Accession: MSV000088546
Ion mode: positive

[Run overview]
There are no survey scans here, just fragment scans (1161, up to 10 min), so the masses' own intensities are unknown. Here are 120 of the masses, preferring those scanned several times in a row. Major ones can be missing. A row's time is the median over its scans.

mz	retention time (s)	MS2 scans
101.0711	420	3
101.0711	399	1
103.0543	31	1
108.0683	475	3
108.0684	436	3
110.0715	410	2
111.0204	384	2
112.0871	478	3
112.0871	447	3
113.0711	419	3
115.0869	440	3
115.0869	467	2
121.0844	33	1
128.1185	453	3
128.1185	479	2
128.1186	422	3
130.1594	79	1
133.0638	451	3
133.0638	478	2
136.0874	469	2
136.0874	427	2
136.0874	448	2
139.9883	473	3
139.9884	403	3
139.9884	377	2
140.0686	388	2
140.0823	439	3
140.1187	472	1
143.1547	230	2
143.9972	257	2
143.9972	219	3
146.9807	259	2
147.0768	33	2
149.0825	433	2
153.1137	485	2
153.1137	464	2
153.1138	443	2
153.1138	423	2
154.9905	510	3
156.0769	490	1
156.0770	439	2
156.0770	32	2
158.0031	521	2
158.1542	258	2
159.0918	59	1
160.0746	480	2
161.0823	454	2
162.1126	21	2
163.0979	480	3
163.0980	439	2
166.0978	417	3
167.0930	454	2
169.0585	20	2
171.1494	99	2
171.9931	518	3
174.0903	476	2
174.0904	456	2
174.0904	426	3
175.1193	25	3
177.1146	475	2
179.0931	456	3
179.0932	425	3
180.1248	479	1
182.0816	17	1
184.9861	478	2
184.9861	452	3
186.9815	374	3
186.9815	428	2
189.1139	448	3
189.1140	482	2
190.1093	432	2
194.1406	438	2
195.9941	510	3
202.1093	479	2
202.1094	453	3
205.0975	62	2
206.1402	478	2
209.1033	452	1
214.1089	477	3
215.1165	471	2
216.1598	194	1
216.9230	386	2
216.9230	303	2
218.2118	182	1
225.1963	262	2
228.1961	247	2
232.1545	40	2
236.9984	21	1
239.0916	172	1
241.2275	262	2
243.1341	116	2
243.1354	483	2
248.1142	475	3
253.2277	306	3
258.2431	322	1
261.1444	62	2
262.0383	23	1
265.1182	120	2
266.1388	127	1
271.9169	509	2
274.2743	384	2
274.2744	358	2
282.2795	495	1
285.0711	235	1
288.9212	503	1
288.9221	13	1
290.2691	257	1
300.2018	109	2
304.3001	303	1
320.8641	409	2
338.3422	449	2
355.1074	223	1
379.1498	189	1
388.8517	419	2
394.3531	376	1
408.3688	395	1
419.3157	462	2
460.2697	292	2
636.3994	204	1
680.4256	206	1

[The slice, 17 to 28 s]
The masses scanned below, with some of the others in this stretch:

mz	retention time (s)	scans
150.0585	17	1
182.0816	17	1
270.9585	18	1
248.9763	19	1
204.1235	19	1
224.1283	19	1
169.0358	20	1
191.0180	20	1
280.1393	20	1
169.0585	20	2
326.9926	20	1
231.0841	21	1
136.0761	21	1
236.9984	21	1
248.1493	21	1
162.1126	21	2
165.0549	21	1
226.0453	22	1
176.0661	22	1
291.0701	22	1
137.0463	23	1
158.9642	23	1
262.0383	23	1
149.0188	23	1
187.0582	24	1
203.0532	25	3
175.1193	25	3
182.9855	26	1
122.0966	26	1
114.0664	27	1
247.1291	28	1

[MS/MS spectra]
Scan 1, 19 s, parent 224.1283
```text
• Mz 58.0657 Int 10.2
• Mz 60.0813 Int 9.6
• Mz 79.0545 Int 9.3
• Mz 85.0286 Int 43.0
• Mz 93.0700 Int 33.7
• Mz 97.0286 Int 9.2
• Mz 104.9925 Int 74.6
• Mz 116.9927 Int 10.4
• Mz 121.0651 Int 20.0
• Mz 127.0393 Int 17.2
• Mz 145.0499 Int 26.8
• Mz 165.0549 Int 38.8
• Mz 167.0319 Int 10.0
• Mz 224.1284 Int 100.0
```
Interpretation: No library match. No confident formula. Mass differences fit C3H9N to 165.0549. By mass alone: 127.0393 C6H7O3+, 121.0651 C8H9O+, 93.0700 C7H9+, 85.0286 C4H5O2+, 58.0657 C3H8N+. Commonly read as 85.0286 (the acylcarnitine marker), though other structures fit.

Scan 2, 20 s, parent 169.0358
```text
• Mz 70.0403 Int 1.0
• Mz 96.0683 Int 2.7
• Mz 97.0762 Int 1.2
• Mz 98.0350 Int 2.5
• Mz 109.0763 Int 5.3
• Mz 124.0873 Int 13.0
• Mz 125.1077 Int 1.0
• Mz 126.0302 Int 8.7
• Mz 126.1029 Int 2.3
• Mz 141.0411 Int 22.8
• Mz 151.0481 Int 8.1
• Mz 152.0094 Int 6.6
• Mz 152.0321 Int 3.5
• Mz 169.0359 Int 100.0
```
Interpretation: Fragments: 141.0411 C4H5N4O2+, 126.0302 C4H4N3O2+, 98.0350 C3H4N3O+. [M+H]+ of C5H4N4O3, probably Uric acid, O=c1[nH]c(=O)c2[nH]c(O)nc2[nH]1. Class: Imidazopyrimidines.
Possible structures for C5H4N4O3 [M+H]+ (probability):
- Uric acid, O=c1[nH]c(=O)c2[nH]c(O)nc2[nH]1: 0.85
- 2,4-dihydro-1H-pyrazolo[4,3-d]pyrimidine-3,5,7-trione, O=c1[nH]c(=O)c2[nH][nH]c(=O)c2[nH]1: 0.04
- none of these: 0.11

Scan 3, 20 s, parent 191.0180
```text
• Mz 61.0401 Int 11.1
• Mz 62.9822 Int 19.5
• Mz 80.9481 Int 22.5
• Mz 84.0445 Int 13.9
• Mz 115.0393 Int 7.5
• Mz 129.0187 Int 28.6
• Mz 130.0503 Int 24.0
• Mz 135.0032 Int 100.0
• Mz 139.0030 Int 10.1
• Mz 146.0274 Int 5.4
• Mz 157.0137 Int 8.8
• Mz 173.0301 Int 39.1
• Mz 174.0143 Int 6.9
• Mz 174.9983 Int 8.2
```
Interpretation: Appears at about the same time as scan 2, and the two masses fit one molecule, C5H4N4O3, as [M+H]+ there and [M+Na]+ here. The ion is then C5H4N4NaO3+.

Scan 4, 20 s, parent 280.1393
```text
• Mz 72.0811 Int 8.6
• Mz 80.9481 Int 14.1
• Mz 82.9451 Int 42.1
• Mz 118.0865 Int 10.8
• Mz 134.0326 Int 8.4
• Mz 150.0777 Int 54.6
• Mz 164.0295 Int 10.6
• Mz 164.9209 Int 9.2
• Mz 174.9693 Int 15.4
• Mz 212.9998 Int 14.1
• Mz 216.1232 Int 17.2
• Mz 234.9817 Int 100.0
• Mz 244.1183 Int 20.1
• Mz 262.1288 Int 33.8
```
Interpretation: Likely formula C11H21NO7 ([M+H]+, ion C11H22NO7+). Some main peaks are unassigned, so the spectrum may be mixed.

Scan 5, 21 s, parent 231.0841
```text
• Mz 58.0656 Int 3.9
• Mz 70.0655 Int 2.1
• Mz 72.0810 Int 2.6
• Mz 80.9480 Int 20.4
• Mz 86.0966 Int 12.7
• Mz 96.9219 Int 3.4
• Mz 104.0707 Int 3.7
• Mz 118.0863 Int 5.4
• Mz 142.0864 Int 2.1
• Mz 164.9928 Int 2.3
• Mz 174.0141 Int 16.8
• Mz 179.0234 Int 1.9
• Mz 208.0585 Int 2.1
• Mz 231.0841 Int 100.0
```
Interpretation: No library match. No confident formula. By mass alone: 72.0810 C4H10N+, 70.0655 C4H8N+, 58.0656 C3H8N+.

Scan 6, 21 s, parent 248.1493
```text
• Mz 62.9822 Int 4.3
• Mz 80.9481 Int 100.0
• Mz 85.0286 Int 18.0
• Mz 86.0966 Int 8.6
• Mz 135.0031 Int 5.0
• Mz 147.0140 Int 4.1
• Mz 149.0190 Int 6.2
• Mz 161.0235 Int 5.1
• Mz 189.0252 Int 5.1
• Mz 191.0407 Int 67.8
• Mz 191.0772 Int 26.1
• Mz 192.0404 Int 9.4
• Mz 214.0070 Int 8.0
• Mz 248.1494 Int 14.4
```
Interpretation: Tentative composition C11H22NO5+. This ion alone may not settle the call. Some main peaks are unassigned, so the spectrum may be mixed.

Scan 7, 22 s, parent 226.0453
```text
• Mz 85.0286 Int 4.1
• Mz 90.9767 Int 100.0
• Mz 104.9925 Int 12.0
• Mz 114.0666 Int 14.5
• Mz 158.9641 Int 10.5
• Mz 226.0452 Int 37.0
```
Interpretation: Likely inorganic or metal-containing ion.

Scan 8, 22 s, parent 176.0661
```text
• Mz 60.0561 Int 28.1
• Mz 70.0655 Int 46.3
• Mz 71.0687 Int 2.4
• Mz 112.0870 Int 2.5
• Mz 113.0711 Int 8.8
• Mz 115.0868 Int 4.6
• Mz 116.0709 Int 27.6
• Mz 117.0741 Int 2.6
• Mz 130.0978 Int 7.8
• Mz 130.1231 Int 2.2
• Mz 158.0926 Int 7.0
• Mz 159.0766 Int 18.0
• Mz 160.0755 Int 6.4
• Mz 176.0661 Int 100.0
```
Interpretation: Tentative composition C5H10N3O4+. A better scan would help confirm this.

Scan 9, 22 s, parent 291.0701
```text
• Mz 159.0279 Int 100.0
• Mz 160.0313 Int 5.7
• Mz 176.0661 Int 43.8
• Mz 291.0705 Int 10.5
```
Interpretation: [M+Na]+ of C10H12N4O5, probably Inosine, O=c1nc[nH]c2c1ncn2C1OC(CO)C(O)C1O. Class: Purine nucleosides.
Possible structures for C10H12N4O5 [M+Na]+ (probability):
- Inosine, O=c1nc[nH]c2c1ncn2C1OC(CO)C(O)C1O: 0.82
- Allopurinol riboside, OCC1OC(n2ncc3c(O)ncnc32)C(O)C1O: 0.03
- none of these: 0.15

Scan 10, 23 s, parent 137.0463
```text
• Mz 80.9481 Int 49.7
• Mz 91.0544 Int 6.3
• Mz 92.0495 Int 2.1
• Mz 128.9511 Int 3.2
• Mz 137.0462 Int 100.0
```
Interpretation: The ion is C5H5N4O+.

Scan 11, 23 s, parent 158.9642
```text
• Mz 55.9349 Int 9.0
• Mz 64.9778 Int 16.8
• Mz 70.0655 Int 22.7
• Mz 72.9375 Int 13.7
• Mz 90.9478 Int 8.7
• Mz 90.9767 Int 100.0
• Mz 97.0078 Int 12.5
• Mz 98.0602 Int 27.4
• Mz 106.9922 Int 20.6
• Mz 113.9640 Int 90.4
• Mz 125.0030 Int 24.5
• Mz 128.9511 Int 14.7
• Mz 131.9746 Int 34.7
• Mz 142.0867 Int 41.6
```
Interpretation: Likely salt cluster ion.

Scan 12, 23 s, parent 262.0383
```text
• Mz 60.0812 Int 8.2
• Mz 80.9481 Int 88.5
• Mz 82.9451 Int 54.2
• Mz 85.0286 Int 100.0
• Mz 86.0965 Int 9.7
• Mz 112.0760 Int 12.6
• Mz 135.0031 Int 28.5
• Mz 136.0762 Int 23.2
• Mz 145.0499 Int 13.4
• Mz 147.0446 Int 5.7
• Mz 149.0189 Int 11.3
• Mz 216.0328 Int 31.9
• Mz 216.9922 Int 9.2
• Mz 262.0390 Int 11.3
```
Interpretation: [M+H]+ of C9H11NO6S; best candidate, uncertain: tyrosine O-sulfate, NC(Cc1ccc(OS(=O)(=O)O)cc1)C(=O)O.

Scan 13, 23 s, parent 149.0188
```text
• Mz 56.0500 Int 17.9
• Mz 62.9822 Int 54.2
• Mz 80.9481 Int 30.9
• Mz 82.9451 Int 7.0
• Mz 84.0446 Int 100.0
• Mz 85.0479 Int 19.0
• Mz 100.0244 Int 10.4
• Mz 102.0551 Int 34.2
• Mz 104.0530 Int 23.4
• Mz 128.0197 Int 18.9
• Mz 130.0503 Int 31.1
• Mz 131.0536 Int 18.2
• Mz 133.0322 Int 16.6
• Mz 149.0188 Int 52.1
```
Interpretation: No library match. No confident formula.

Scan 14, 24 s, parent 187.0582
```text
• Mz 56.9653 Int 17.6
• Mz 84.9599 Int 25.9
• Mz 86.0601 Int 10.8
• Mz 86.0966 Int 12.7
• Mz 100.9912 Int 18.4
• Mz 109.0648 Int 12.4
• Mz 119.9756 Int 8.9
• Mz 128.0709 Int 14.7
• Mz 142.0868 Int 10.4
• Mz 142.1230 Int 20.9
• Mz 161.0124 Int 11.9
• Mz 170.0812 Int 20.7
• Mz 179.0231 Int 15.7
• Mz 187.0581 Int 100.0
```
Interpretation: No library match. No confident formula. By mass alone: 109.0648 C7H9O+.

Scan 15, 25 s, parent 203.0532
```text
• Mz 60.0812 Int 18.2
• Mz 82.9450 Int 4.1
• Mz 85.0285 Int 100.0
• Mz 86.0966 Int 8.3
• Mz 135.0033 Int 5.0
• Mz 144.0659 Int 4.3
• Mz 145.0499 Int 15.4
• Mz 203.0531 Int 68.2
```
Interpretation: Tentative composition C6H12NaO6+.

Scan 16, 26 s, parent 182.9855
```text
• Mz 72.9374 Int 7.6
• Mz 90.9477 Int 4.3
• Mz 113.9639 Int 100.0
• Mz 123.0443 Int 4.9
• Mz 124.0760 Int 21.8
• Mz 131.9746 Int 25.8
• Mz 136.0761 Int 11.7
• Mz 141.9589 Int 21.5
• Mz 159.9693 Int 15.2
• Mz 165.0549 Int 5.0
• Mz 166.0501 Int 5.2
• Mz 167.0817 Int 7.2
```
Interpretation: Likely inorganic or metal-containing ion.

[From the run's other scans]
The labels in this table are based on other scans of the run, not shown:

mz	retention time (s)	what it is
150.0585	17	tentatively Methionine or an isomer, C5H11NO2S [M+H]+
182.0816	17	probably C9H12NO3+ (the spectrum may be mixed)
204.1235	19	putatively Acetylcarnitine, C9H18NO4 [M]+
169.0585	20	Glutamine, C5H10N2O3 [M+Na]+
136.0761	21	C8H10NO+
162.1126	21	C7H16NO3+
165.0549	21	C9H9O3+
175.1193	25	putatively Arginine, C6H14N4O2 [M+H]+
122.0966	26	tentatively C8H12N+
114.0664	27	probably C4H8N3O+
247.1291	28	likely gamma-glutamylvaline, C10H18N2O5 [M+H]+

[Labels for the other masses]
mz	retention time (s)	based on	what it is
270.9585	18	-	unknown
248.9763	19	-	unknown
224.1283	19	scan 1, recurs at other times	unknown (perhaps background, or a peak's tail)
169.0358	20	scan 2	likely Uric acid, C5H4N4O3 [M+H]+
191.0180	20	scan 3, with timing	probably [M+Na]+ of the molecule that gives 169.0358 (likely Uric acid)
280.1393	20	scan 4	probably C11H21NO7 [M+H]+ (the spectrum may be mixed)
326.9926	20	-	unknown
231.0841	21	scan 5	unknown
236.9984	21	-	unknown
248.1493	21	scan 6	tentatively C11H22NO5+ (the spectrum may be mixed)
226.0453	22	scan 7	probably an inorganic or metal-containing ion
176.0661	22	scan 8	tentatively C5H10N3O4+
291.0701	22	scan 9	likely Inosine, C10H12N4O5 [M+Na]+
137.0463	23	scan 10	probably C5H5N4O+
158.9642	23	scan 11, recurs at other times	probably a salt cluster ion (perhaps background, or a peak's tail)
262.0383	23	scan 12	tentatively tyrosine O-sulfate, C9H11NO6S [M+H]+
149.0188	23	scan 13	unknown
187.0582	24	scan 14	unknown
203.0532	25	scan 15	tentatively C6H12NaO6+
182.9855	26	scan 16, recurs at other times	probably an inorganic or metal-containing ion (perhaps background, or a peak's tail)

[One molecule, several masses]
- At 20 s, 2 masses probably come from one molecule, likely Uric acid (C5H4N4O3): 169.0358 [M+H]+ and 191.0180 [M+Na]+.